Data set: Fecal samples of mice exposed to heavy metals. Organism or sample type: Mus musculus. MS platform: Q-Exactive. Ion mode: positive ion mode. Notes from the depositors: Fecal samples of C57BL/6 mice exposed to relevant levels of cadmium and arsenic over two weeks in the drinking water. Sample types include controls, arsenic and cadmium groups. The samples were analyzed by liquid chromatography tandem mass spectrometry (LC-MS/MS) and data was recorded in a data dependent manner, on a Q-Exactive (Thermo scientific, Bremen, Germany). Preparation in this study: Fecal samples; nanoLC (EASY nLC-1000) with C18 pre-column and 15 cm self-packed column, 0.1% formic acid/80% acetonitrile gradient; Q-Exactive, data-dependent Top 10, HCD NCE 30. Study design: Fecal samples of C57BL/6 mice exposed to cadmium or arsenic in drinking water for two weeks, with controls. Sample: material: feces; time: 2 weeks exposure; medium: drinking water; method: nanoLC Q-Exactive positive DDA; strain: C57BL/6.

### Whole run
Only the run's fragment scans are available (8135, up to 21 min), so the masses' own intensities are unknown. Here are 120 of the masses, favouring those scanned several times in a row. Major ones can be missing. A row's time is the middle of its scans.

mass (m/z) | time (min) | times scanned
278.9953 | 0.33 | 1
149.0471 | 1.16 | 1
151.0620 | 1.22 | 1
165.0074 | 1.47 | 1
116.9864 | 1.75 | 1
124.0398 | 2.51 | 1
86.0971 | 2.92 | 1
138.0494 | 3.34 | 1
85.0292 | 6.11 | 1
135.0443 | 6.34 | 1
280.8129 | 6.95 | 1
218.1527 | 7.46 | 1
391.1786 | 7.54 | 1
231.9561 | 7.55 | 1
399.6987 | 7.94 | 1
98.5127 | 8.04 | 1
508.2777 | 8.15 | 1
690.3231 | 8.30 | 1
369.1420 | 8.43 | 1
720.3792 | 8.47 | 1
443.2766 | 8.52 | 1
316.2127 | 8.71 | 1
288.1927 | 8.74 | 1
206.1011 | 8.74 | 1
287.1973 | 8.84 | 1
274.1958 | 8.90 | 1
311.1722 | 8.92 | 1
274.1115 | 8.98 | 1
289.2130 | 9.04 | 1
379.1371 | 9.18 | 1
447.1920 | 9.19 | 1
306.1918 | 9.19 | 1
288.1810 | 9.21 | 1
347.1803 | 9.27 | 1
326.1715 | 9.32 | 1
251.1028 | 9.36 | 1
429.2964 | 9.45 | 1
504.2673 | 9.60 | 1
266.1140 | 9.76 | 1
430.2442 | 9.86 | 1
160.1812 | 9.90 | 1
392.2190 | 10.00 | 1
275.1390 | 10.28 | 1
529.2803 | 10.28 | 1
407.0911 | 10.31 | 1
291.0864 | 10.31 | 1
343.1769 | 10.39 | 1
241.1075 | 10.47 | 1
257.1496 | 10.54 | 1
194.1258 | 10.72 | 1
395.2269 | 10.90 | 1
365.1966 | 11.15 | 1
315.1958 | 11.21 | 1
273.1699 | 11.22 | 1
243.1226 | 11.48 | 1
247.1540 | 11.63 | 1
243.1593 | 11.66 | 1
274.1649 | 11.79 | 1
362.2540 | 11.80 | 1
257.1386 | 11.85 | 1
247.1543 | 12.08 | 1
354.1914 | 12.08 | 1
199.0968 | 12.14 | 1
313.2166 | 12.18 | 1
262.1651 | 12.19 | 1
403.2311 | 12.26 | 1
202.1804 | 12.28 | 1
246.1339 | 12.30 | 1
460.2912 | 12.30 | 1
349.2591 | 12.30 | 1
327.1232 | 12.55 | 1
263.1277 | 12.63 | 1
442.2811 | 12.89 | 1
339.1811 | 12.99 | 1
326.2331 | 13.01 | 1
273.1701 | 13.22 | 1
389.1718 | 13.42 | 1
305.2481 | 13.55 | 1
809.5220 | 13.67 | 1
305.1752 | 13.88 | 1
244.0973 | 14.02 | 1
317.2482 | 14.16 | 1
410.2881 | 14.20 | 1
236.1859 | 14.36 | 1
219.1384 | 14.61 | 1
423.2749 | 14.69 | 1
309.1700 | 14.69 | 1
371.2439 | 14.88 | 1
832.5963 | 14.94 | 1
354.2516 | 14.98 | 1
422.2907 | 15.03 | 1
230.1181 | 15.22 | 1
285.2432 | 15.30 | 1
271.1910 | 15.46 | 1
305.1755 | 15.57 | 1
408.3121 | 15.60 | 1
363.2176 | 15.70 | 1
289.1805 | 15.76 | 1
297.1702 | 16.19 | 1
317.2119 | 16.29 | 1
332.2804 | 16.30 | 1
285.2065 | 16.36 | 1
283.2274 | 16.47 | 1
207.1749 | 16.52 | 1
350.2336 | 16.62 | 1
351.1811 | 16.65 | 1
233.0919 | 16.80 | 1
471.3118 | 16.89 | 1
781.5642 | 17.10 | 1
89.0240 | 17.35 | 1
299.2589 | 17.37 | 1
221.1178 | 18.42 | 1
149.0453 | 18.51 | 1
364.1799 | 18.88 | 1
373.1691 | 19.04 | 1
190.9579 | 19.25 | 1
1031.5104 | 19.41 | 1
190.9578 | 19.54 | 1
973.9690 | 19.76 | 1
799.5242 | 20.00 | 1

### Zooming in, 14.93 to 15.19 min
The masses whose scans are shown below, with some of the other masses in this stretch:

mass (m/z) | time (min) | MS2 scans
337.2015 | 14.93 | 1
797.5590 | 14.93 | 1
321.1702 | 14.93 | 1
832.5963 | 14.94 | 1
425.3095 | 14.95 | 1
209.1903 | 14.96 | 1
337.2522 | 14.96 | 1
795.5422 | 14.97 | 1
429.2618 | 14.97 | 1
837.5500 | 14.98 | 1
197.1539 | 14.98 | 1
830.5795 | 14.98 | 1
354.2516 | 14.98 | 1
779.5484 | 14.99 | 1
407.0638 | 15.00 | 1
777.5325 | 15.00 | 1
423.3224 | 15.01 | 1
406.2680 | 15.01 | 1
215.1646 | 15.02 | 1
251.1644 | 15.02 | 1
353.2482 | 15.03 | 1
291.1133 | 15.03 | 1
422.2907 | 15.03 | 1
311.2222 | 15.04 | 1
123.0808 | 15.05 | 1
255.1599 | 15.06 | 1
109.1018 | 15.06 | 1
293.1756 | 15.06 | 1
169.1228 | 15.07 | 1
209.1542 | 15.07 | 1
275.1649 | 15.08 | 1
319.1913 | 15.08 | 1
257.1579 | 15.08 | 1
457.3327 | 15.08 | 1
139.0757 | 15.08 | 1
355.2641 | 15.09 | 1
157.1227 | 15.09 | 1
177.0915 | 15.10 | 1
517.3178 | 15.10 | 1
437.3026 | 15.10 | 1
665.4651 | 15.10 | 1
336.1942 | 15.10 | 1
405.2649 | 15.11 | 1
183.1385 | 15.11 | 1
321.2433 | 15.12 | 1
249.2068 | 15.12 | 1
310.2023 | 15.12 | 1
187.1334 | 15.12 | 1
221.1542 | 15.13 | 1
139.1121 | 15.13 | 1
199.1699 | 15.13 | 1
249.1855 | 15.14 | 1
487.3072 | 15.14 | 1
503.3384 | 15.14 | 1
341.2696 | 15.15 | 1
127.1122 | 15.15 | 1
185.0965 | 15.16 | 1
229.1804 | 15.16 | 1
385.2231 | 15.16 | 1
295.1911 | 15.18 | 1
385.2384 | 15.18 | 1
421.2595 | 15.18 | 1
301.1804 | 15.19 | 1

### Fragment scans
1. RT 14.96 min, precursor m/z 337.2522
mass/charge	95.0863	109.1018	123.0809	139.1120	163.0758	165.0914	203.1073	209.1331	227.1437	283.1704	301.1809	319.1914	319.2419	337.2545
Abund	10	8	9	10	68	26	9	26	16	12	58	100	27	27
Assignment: Tentative composition C24H33O+. A better scan would help confirm this. Some main peaks are unassigned, so the spectrum may be mixed.

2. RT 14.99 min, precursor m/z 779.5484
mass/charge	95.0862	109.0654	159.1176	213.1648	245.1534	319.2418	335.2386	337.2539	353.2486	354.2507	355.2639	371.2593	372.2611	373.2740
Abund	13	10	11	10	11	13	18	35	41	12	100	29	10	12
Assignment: Small ions: 159.1176 C12H15+, 109.0654 C7H9O+, 95.0862 C7H11+.

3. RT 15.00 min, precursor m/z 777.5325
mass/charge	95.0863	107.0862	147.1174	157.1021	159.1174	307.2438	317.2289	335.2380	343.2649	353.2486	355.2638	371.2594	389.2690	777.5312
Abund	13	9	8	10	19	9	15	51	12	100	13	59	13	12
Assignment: The ion is C48H73O8+. Estimated probability 0.96.
Annotated peaks:
m/z 777.5312 C48H73O8+ (precursor)
m/z 389.2690 C24H37O4+
m/z 371.2594 C24H35O3+
m/z 355.2638 C24H35O2+
m/z 353.2486 C24H33O2+
m/z 343.2649 C23H35O2+
m/z 335.2380 C24H31O+
m/z 317.2289 C24H29+
m/z 307.2438 C23H31+
m/z 159.1174 C12H15+
m/z 157.1021 C12H13+
m/z 147.1174 C11H15+
m/z 107.0862 C8H11+
m/z 95.0863 C7H11+

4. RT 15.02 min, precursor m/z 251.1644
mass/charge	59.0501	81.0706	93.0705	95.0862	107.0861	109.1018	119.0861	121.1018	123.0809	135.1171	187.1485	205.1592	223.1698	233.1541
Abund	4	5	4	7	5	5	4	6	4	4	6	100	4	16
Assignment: The ion is C15H23O3+. Estimated probability 1.00.
Annotated peaks:
m/z 233.1541 C15H21O2+ loss of H2O
m/z 205.1592 C14H21O+ loss of CH2O2
m/z 187.1485 C14H19+ loss of CH2O2 + H2O
m/z 123.0809 C8H11O+
m/z 121.1018 C9H13+
m/z 119.0861 C9H11+
m/z 109.1018 C8H13+
m/z 107.0861 C8H11+
m/z 95.0862 C7H11+
m/z 93.0705 C7H9+
m/z 81.0706 C6H9+

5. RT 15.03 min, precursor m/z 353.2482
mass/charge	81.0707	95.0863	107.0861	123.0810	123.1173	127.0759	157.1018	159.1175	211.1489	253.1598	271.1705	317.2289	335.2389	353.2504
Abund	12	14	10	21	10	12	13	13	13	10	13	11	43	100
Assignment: The ion is C24H33O2+. May be an in-source fragment. Estimated probability 0.99.
Annotated peaks:
m/z 353.2504 C24H33O2+ (precursor)
m/z 335.2389 C24H31O+ loss of H2O
m/z 317.2289 C24H29+ loss of 2 H2O
m/z 271.1705 C18H23O2+ loss of C6H10
m/z 253.1598 C18H21O+
m/z 211.1489 C16H19+
m/z 159.1175 C12H15+
m/z 157.1018 C12H13+
m/z 127.0759 C7H11O2+
m/z 123.1173 C9H15+
m/z 123.0810 C8H11O+
m/z 107.0861 C8H11+
m/z 95.0863 C7H11+
m/z 81.0707 C6H9+

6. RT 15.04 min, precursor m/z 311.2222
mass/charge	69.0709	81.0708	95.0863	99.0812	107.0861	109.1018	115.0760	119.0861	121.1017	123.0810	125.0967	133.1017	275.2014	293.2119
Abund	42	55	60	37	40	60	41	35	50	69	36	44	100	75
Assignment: The ion is C18H31O4+. Estimated probability 1.00.
Annotated peaks:
m/z 293.2119 C18H29O3+ loss of H2O
m/z 275.2014 C18H27O2+ loss of 2 H2O
m/z 133.1017 C10H13+
m/z 125.0967 C8H13O+
m/z 123.0810 C8H11O+
m/z 121.1017 C9H13+
m/z 119.0861 C9H11+
m/z 115.0760 C6H11O2+
m/z 109.1018 C8H13+
m/z 107.0861 C8H11+
m/z 99.0812 C6H11O+
m/z 95.0863 C7H11+
m/z 81.0708 C6H9+
m/z 69.0709 C5H9+

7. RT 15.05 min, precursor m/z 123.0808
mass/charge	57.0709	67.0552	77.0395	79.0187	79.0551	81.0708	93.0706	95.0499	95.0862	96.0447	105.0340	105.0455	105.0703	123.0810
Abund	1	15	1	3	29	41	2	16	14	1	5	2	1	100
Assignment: The ion is C8H11O+. Estimated probability 1.00.
Annotated peaks:
m/z 123.0810 C8H11O+ (precursor)
m/z 95.0862 C7H11+ loss of CO
m/z 95.0499 C6H7O+ loss of C2H4
m/z 93.0706 C7H9+ loss of CH2O
m/z 81.0708 C6H9+ loss of C2H2O
m/z 79.0551 C6H7+ loss of C2H4O
m/z 79.0187 C5H3O+ loss of C3H8
m/z 67.0552 C5H7+ loss of C3H4O

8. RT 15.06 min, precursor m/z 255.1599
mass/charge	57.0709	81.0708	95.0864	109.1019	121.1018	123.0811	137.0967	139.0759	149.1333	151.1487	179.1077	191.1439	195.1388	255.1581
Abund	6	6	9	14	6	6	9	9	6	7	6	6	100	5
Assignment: The ion is C14H23O4+. Estimated probability 0.99.
Annotated peaks:
m/z 255.1581 C14H23O4+ (precursor)
m/z 195.1388 C12H19O2+ loss of C2H4O2
m/z 191.1439 C13H19O+ loss of CH2O2 + H2O
m/z 179.1077 C11H15O2+ loss of C3H8O2
m/z 151.1487 C11H19+
m/z 149.1333 C11H17+
m/z 139.0759 C8H11O2+
m/z 137.0967 C9H13O+
m/z 123.0811 C8H11O+
m/z 121.1018 C9H13+
m/z 109.1019 C8H13+
m/z 95.0864 C7H11+
m/z 81.0708 C6H9+
m/z 57.0709 C4H9+

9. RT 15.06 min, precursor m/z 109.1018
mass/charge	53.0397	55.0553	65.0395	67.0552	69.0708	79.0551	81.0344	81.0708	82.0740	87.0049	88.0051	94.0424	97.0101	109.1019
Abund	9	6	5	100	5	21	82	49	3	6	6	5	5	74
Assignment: The ion is C8H13+. Estimated probability 1.00.
Annotated peaks:
m/z 109.1019 C8H13+ (precursor)
m/z 81.0708 C6H9+ loss of C2H4
m/z 79.0551 C6H7+ loss of C2H6
m/z 69.0708 C5H9+ loss of C3H4
m/z 67.0552 C5H7+ loss of C3H6
m/z 65.0395 C5H5+ loss of C3H8
m/z 55.0553 C4H7+ loss of C4H6
m/z 53.0397 C4H5+ loss of C4H8

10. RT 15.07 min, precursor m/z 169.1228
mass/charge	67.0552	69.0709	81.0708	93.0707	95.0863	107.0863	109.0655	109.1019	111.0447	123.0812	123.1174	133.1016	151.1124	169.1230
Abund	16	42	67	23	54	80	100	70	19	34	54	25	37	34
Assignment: The ion is C10H17O2+. Estimated probability 1.00.
Annotated peaks:
m/z 169.1230 C10H17O2+ (precursor)
m/z 151.1124 C10H15O+ loss of H2O
m/z 133.1016 C10H13+ loss of 2 H2O
m/z 123.1174 C9H15+ loss of CH2O2
m/z 123.0812 C8H11O+ loss of C2H6O
m/z 111.0447 C6H7O2+ loss of C4H10
m/z 109.1019 C8H13+ loss of C2H4O2
m/z 109.0655 C7H9O+ loss of C3H8O
m/z 107.0863 C8H11+ loss of C2H6O2
m/z 95.0863 C7H11+ loss of C3H6O2
m/z 93.0707 C7H9+ loss of C3H8O2
m/z 81.0708 C6H9+ loss of C4H8O2
m/z 69.0709 C5H9+
m/z 67.0552 C5H7+

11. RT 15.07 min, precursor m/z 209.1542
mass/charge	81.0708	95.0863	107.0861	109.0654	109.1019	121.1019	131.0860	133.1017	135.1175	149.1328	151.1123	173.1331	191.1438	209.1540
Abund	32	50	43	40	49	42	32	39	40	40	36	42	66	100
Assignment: The ion is C13H21O2+. Estimated probability 1.00.
Annotated peaks:
m/z 209.1540 C13H21O2+ (precursor)
m/z 191.1438 C13H19O+ loss of H2O
m/z 173.1331 C13H17+ loss of 2 H2O
m/z 151.1123 C10H15O+ loss of C3H6O
m/z 149.1328 C11H17+ loss of C2H4O2
m/z 135.1175 C10H15+ loss of C3H6O2
m/z 133.1017 C10H13+ loss of C3H8O2
m/z 131.0860 C10H11+
m/z 121.1019 C9H13+ loss of C4H8O2
m/z 109.1019 C8H13+
m/z 109.0654 C7H9O+
m/z 107.0861 C8H11+
m/z 95.0863 C7H11+
m/z 81.0708 C6H9+

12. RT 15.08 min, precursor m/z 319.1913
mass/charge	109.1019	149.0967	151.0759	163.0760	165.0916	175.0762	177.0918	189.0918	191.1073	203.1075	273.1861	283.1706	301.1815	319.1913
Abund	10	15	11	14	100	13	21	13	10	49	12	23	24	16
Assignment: The ion is C19H27O4+. Estimated probability 1.00.
Annotated peaks:
m/z 319.1913 C19H27O4+ (precursor)
m/z 301.1815 C19H25O3+ loss of H2O
m/z 283.1706 C19H23O2+ loss of 2 H2O
m/z 273.1861 C18H25O2+ loss of CH2O2
m/z 203.1075 C13H15O2+
m/z 191.1073 C12H15O2+
m/z 189.0918 C12H13O2+
m/z 177.0918 C11H13O2+
m/z 175.0762 C11H11O2+
m/z 165.0916 C10H13O2+
m/z 163.0760 C10H11O2+
m/z 151.0759 C9H11O2+
m/z 149.0967 C10H13O+
m/z 109.1019 C8H13+

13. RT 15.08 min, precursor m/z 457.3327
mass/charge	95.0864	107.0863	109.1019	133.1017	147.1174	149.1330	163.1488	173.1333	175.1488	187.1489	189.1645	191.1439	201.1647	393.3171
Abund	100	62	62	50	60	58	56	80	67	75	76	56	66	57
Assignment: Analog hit: Asiatic Acid | CC1CCC2(C(=O)O)CCC3(C)C(=CCC4C5(C)CC(O)C(O)C(C)(CO)C5CCC43C)C2C1C | [M+H-H2O]+ | delta -14.0157 | -CH2. That gives C29H45O4+. The scaffold is a hypothesis.
Annotated peaks:
m/z 393.3171 C28H41O+ loss of CH2O2 + H2O
m/z 201.1647 C15H21+
m/z 191.1439 C13H19O+
m/z 189.1645 C14H21+
m/z 187.1489 C14H19+
m/z 175.1488 C13H19+
m/z 173.1333 C13H17+
m/z 163.1488 C12H19+
m/z 149.1330 C11H17+
m/z 147.1174 C11H15+
m/z 133.1017 C10H13+
m/z 109.1019 C8H13+
m/z 107.0863 C8H11+
m/z 95.0864 C7H11+

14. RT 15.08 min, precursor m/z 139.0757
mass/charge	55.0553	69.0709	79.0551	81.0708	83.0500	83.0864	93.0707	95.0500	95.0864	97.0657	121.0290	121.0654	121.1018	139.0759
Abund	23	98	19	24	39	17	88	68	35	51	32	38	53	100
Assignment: The ion is C8H11O2+. Estimated probability 1.00.
Annotated peaks:
m/z 139.0759 C8H11O2+ (precursor)
m/z 121.0654 C8H9O+ loss of H2O
m/z 97.0657 C6H9O+ loss of C2H2O
m/z 95.0864 C7H11+ loss of CO2
m/z 95.0500 C6H7O+ loss of C2H4O
m/z 93.0707 C7H9+ loss of CH2O2
m/z 83.0864 C6H11+ loss of C2O2
m/z 83.0500 C5H7O+ loss of C3H4O
m/z 81.0708 C6H9+ loss of C2H2O2
m/z 79.0551 C6H7+ loss of C2H4O2
m/z 69.0709 C5H9+ loss of C3H2O2
m/z 55.0553 C4H7+ loss of C4H4O2

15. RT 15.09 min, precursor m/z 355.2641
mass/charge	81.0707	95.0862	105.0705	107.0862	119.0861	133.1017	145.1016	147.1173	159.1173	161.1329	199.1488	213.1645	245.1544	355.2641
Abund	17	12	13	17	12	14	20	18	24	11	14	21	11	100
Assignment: The ion is C24H35O2+. Estimated probability 1.00. Class: Steroids and steroid derivatives.
Annotated peaks:
m/z 355.2641 C24H35O2+ (precursor)
m/z 245.1544 C16H21O2+
m/z 213.1645 C16H21+
m/z 199.1488 C15H19+
m/z 161.1329 C12H17+
m/z 159.1173 C12H15+
m/z 147.1173 C11H15+
m/z 145.1016 C11H13+
m/z 133.1017 C10H13+
m/z 119.0861 C9H11+
m/z 107.0862 C8H11+
m/z 105.0705 C8H9+
m/z 95.0862 C7H11+
m/z 81.0707 C6H9+

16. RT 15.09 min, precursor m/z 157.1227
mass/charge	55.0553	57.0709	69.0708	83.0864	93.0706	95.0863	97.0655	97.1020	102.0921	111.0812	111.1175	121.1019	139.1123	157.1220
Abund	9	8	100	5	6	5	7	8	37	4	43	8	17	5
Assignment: Ion C9H17O2+, likely [M+H]+ of C9H16O2; structure open. Estimated probability 0.98. Class: Lactones.
Possible structures for C9H16O2 [M+H]+ (probability):
Delta-nonalactone, CCCCC1CCCC(=O)O1 0.05
5-butan-2-yl-3-methyloxolan-2-one, CCC(C)C1CC(C)C(=O)O1 0.04
3-methyl-6-propyloxan-2-one, CCCC1CCC(C)C(=O)O1 0.04
7-ethyl-3-methyloxepan-2-one, CCC1CCCC(C)C(=O)O1 0.04
none of these 0.83
Annotated peaks:
m/z 157.1220 C9H17O2+ (precursor)
m/z 139.1123 C9H15O+ loss of H2O
m/z 121.1019 C9H13+ loss of 2 H2O
m/z 111.1175 C8H15+ loss of CH2O2
m/z 111.0812 C7H11O+ loss of C2H6O
m/z 97.1020 C7H13+ loss of C2H4O2
m/z 97.0655 C6H9O+ loss of C3H8O
m/z 95.0863 C7H11+ loss of C2H6O2
m/z 93.0706 C7H9+
m/z 83.0864 C6H11+ loss of C3H6O2
m/z 69.0708 C5H9+ loss of C4H8O2
m/z 57.0709 C4H9+
m/z 55.0553 C4H7+

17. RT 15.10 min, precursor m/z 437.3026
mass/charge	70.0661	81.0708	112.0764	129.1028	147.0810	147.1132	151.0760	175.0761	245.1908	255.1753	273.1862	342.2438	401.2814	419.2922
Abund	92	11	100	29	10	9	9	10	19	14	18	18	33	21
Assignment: Tentative composition C24H41N2O5+. Estimated probability 0.64.
Annotated peaks:
m/z 419.2922 C24H39N2O4+ loss of H2O
m/z 401.2814 C24H37N2O3+ loss of 2 H2O
m/z 342.2438 C22H32NO2+
m/z 273.1862 C18H25O2+
m/z 245.1908 C17H25O+
m/z 175.0761 C11H11O2+
m/z 151.0760 C9H11O2+
m/z 147.1132 C6H15N2O2+
m/z 147.0810 C10H11O+
m/z 129.1028 C6H13N2O+
m/z 112.0764 C6H10NO+
m/z 81.0708 C6H9+
m/z 70.0661 C4H8N+

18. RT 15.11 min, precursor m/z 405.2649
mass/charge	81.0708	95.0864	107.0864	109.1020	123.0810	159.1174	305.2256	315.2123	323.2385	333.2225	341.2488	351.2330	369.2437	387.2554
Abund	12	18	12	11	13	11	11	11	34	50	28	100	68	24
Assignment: Ion C24H37O5+, likely [M+H]+ of C24H36O5; structure open. Estimated probability 0.83.
Possible structures for C24H36O5 [M+H]+ (probability):
12alpha-hydroxy-3,7-diketocholanic acid, CC(CCC(=O)O)C1CCC2C3C(=O)CC4CC(=O)CCC4(C)C3CC(O)C12C 0.15
3alpha,12alpha-Dihydroxy-6-oxo-5beta-chol-7-en-24-oic Acid, CC(CCC(=O)O)C1CCC2C3=CC(=O)C4CC(O)CCC4(C)C3CC(O)C21C 0.09
6,7-diketolithocholic acid, CC(CCC(=O)O)C1CCC2C3C(=O)C(=O)C4CC(O)CCC4(C)C3CCC12C 0.04
3alpha-Hydroxy-1,7-dioxo-5beta-cholan-24-oic Acid, CC(CCC(=O)O)C1CCC2C3C(=O)CC4CC(O)CC(=O)C4(C)C3CCC12C 0.04
2beta,3beta-Dihydroxy-6-oxo-5alpha-chol-7-en-24-oic acid, CC(CCC(=O)O)C1CCC2C3=CC(=O)C4CC(O)C(O)CC4(C)C3CCC21C 0.03
none of these 0.65
Annotated peaks:
m/z 387.2554 C24H35O4+ loss of H2O
m/z 369.2437 C24H33O3+ loss of 2 H2O
m/z 351.2330 C24H31O2+ loss of 3 H2O
m/z 341.2488 C23H33O2+ loss of CH2O2 + H2O
m/z 333.2225 C24H29O+
m/z 323.2385 C23H31O+
m/z 315.2123 C24H27+
m/z 159.1174 C12H15+
m/z 123.0810 C8H11O+
m/z 109.1020 C8H13+
m/z 107.0864 C8H11+
m/z 95.0864 C7H11+
m/z 81.0708 C6H9+

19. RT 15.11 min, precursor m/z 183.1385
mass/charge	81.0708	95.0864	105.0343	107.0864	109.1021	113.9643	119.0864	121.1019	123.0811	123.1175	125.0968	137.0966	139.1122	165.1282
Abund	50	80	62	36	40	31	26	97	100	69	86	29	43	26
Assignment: Ion C11H19O2+, likely [M+H]+ of C11H18O2; structure open. Estimated probability 0.93.
Annotated peaks:
m/z 165.1282 C11H17O+ loss of H2O
m/z 139.1122 C9H15O+ loss of C2H4O
m/z 137.0966 C9H13O+ loss of C2H6O
m/z 125.0968 C8H13O+ loss of C3H6O
m/z 123.1175 C9H15+ loss of C2H4O2
m/z 123.0811 C8H11O+ loss of C3H8O
m/z 121.1019 C9H13+ loss of C2H6O2
m/z 119.0864 C9H11+
m/z 109.1021 C8H13+ loss of C3H6O2
m/z 107.0864 C8H11+ loss of C3H8O2
m/z 95.0864 C7H11+ loss of C4H8O2
m/z 81.0708 C6H9+

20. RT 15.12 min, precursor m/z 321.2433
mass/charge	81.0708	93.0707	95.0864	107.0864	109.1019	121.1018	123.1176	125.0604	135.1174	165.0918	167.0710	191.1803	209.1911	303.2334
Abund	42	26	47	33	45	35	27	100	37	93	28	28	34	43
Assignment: The ion is C20H33O3+. Estimated probability 1.00.
Annotated peaks:
m/z 303.2334 C20H31O2+ loss of H2O
m/z 209.1911 C14H25O+
m/z 191.1803 C14H23+
m/z 167.0710 C9H11O3+
m/z 165.0918 C10H13O2+
m/z 135.1174 C10H15+
m/z 125.0604 C7H9O2+
m/z 123.1176 C9H15+
m/z 121.1018 C9H13+
m/z 109.1019 C8H13+
m/z 107.0864 C8H11+
m/z 95.0864 C7H11+
m/z 93.0707 C7H9+
m/z 81.0708 C6H9+

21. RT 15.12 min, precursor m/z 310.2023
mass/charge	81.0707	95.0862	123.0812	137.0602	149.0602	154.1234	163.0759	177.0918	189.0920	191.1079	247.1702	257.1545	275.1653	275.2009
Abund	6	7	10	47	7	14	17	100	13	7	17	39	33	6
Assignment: The ion is C17H28NO4+. Estimated probability 1.00.
Annotated peaks:
m/z 275.1653 C17H23O3+ loss of H2O + NH3
m/z 257.1545 C17H21O2+ loss of 2 H2O + NH3
m/z 247.1702 C16H23O2+ loss of CH5NO2
m/z 191.1079 C12H15O2+
m/z 177.0918 C11H13O2+
m/z 163.0759 C10H11O2+
m/z 154.1234 C9H16NO+
m/z 149.0602 C9H9O2+
m/z 137.0602 C8H9O2+
m/z 123.0812 C8H11O+
m/z 95.0862 C7H11+
m/z 81.0707 C6H9+

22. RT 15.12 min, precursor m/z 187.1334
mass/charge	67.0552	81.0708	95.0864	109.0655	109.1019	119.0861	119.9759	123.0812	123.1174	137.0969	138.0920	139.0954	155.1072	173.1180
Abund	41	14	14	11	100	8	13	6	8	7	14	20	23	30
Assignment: Ion C10H19O3+, likely [M+H]+ of C10H18O3; structure open. Estimated probability 0.95.
Possible structures for C10H18O3 [M+H]+ (probability):
Methyl 9-oxononanoate, COC(=O)CCCCCCCC=O 0.33
none of these 0.67
Annotated peaks:
m/z 173.1180 C9H17O3+ loss of CH2
m/z 155.1072 C9H15O2+ loss of CH4O
m/z 137.0969 C9H13O+
m/z 123.1174 C9H15+ loss of CH2O2 + H2O
m/z 123.0812 C8H11O+
m/z 119.0861 C9H11+
m/z 109.1019 C8H13+ loss of C2H6O3
m/z 109.0655 C7H9O+
m/z 95.0864 C7H11+ loss of C3H8O3
m/z 81.0708 C6H9+
m/z 67.0552 C5H7+

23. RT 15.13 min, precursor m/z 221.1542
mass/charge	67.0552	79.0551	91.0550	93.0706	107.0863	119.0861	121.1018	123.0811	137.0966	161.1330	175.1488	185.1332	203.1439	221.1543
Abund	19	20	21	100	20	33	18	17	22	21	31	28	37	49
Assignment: The ion is C14H21O2+. Estimated probability 1.00.
Annotated peaks:
m/z 221.1543 C14H21O2+ (precursor)
m/z 203.1439 C14H19O+ loss of H2O
m/z 185.1332 C14H17+ loss of 2 H2O
m/z 175.1488 C13H19+ loss of CH2O2
m/z 161.1330 C12H17+ loss of C2H4O2
m/z 137.0966 C9H13O+ loss of C5H8O
m/z 123.0811 C8H11O+ loss of C6H10O
m/z 121.1018 C9H13+
m/z 119.0861 C9H11+
m/z 107.0863 C8H11+
m/z 93.0706 C7H9+
m/z 91.0550 C7H7+
m/z 79.0551 C6H7+
m/z 67.0552 C5H7+

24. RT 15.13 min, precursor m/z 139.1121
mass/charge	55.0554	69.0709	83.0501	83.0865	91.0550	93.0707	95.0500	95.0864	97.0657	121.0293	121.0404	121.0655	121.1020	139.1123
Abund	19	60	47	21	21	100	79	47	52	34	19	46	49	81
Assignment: The ion is C9H15O+. Estimated probability 1.00.
Annotated peaks:
m/z 139.1123 C9H15O+ (precursor)
m/z 121.1020 C9H13+ loss of H2O
m/z 97.0657 C6H9O+ loss of C3H6
m/z 95.0864 C7H11+ loss of C2H4O
m/z 95.0500 C6H7O+ loss of C3H8
m/z 93.0707 C7H9+ loss of C2H6O
m/z 91.0550 C7H7+
m/z 83.0865 C6H11+ loss of C3H4O
m/z 83.0501 C5H7O+ loss of C4H8
m/z 69.0709 C5H9+ loss of C4H6O
m/z 55.0554 C4H7+ loss of C5H8O

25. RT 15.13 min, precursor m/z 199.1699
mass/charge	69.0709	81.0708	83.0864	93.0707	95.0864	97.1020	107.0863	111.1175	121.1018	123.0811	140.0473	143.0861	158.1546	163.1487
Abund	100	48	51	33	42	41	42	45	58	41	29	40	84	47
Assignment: Ion C12H23O2+, likely [M+H]+ of C12H22O2; structure open. Estimated probability 1.00.
Possible structures for C12H22O2 [M+H]+ (probability):
5-Dodecanolide, CCCCCCCC1CCCC(=O)O1 0.20
2-Octenyl butyrate, CCCCCC=CCOC(=O)CCC 0.07
Allyl nonanoate, C=CCOC(=O)CCCCCCCC 0.07
dec-9-en-2-yl acetate, C=CCCCCCCC(C)OC(C)=O 0.04
none of these 0.62
Annotated peaks:
m/z 163.1487 C12H19+ loss of 2 H2O
m/z 121.1018 C9H13+
m/z 111.1175 C8H15+ loss of C4H8O2
m/z 107.0863 C8H11+
m/z 97.1020 C7H13+
m/z 95.0864 C7H11+
m/z 93.0707 C7H9+
m/z 83.0864 C6H11+
m/z 81.0708 C6H9+
m/z 69.0709 C5H9+

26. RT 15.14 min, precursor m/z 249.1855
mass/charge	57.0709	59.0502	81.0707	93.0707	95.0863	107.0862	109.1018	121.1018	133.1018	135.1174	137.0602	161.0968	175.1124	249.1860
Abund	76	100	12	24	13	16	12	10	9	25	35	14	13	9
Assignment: The ion is C16H25O2+. Estimated probability 0.99.
Annotated peaks:
m/z 249.1860 C16H25O2+ (precursor)
m/z 175.1124 C12H15O+ loss of C4H10O
m/z 161.0968 C11H13O+ loss of C5H12O
m/z 137.0602 C8H9O2+
m/z 135.1174 C10H15+
m/z 133.1018 C10H13+
m/z 121.1018 C9H13+
m/z 109.1018 C8H13+
m/z 107.0862 C8H11+
m/z 95.0863 C7H11+
m/z 93.0707 C7H9+
m/z 81.0707 C6H9+
m/z 59.0502 C3H7O+
m/z 57.0709 C4H9+

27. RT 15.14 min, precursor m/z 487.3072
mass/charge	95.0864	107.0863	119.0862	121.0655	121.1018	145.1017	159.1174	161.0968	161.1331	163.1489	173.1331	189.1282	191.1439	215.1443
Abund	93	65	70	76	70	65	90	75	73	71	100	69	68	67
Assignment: The ion is C29H43O6+. Estimated probability 0.99.
Annotated peaks:
m/z 215.1443 C15H19O+
m/z 191.1439 C13H19O+
m/z 189.1282 C13H17O+
m/z 173.1331 C13H17+
m/z 163.1489 C12H19+
m/z 161.1331 C12H17+
m/z 161.0968 C11H13O+
m/z 159.1174 C12H15+
m/z 145.1017 C11H13+
m/z 121.1018 C9H13+
m/z 121.0655 C8H9O+
m/z 119.0862 C9H11+
m/z 107.0863 C8H11+
m/z 95.0864 C7H11+

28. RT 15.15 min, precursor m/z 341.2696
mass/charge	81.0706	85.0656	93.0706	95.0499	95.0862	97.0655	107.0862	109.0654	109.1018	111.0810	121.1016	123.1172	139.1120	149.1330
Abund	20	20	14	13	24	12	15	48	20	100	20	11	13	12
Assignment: The ion is C20H37O4+. Estimated probability 1.00.
Annotated peaks:
m/z 149.1330 C11H17+
m/z 139.1120 C9H15O+
m/z 123.1172 C9H15+
m/z 121.1016 C9H13+
m/z 111.0810 C7H11O+
m/z 109.1018 C8H13+
m/z 109.0654 C7H9O+
m/z 107.0862 C8H11+
m/z 97.0655 C6H9O+
m/z 95.0862 C7H11+
m/z 95.0499 C6H7O+
m/z 93.0706 C7H9+
m/z 85.0656 C5H9O+
m/z 81.0706 C6H9+

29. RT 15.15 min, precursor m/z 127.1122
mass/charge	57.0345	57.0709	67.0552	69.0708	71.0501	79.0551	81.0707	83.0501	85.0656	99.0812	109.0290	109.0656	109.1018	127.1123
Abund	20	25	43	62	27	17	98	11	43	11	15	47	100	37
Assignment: The ion is C8H15O+. Estimated probability 1.00.
Annotated peaks:
m/z 127.1123 C8H15O+ (precursor)
m/z 109.1018 C8H13+ loss of H2O
m/z 99.0812 C6H11O+ loss of C2H4
m/z 85.0656 C5H9O+ loss of C3H6
m/z 83.0501 C5H7O+ loss of C3H8
m/z 81.0707 C6H9+ loss of C2H6O
m/z 79.0551 C6H7+
m/z 71.0501 C4H7O+ loss of C4H8
m/z 69.0708 C5H9+ loss of C3H6O
m/z 67.0552 C5H7+ loss of C3H8O
m/z 57.0709 C4H9+ loss of C4H6O
m/z 57.0345 C3H5O+ loss of C5H10

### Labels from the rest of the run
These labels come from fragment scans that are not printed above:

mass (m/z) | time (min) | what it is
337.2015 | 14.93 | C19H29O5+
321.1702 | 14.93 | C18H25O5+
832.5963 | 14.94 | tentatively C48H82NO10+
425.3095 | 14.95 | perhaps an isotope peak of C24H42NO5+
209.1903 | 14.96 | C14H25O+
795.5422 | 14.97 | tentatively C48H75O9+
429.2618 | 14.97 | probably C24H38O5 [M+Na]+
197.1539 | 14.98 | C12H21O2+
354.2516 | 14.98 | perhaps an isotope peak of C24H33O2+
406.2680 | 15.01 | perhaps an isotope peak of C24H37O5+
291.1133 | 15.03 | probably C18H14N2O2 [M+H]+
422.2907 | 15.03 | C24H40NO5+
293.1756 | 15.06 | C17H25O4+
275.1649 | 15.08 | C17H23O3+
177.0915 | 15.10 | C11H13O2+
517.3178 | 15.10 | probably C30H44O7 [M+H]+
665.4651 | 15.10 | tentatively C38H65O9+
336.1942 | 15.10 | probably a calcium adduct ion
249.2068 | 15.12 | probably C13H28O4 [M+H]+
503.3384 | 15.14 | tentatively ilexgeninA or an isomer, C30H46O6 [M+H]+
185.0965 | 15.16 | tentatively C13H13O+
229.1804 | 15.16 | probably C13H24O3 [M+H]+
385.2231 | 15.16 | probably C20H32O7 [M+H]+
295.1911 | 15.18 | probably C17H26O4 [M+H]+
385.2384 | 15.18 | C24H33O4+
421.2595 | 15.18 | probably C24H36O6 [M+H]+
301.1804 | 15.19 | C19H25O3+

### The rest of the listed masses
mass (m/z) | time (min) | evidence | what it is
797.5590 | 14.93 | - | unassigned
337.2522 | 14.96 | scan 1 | tentatively C24H33O+ (the spectrum may be mixed)
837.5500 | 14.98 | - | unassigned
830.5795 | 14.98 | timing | probably [2M+NH4]+ of the molecule that gives 429.2618 (C24H38O5)
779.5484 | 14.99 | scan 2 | unassigned
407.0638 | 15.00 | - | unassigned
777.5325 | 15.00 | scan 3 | C48H73O8+
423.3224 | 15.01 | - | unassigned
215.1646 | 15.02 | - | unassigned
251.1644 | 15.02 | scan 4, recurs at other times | C15H23O3+ (perhaps background, or a peak's tail)
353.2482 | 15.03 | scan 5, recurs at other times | C24H33O2+ (perhaps background, or a peak's tail)
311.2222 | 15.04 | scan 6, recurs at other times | C18H31O4+ (perhaps background, or a peak's tail)
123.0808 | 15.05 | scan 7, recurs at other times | C8H11O+ (perhaps background, or a peak's tail)
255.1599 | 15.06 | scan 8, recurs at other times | C14H23O4+ (perhaps background, or a peak's tail)
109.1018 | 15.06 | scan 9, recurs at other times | C8H13+ (perhaps background, or a peak's tail)
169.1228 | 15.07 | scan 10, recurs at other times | C10H17O2+ (perhaps background, or a peak's tail)
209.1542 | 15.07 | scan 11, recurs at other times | C13H21O2+ (perhaps background, or a peak's tail)
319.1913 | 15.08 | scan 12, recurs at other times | C19H27O4+ (perhaps background, or a peak's tail)
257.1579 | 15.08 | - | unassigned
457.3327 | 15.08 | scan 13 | C29H45O4+
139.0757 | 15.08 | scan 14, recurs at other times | C8H11O2+ (perhaps background, or a peak's tail)
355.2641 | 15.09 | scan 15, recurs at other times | C24H35O2+ (perhaps background, or a peak's tail)
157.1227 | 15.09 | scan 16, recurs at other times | probably C9H16O2 [M+H]+ (perhaps background, or a peak's tail)
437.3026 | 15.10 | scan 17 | tentatively C24H41N2O5+
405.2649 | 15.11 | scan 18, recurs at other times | probably C24H36O5 [M+H]+ (perhaps background, or a peak's tail)
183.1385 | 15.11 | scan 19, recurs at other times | probably C11H18O2 [M+H]+ (perhaps background, or a peak's tail)
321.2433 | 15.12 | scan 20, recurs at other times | C20H33O3+ (perhaps background, or a peak's tail)
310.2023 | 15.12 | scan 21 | C17H28NO4+
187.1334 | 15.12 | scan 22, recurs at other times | probably C10H18O3 [M+H]+ (perhaps background, or a peak's tail)
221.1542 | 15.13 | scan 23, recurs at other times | C14H21O2+ (perhaps background, or a peak's tail)
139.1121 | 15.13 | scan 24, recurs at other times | C9H15O+ (perhaps background, or a peak's tail)
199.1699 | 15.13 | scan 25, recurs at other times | probably C12H22O2 [M+H]+ (perhaps background, or a peak's tail)
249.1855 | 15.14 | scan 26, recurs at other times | C16H25O2+ (perhaps background, or a peak's tail)
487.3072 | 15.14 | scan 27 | C29H43O6+
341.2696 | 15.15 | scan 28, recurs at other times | C20H37O4+ (perhaps background, or a peak's tail)
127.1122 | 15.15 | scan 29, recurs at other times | C8H15O+ (perhaps background, or a peak's tail)

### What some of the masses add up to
- At 14.97 min, 2 masses probably come from one molecule, C24H38O5: 429.2618 [M+Na]+ and 830.5795 [2M+NH4]+.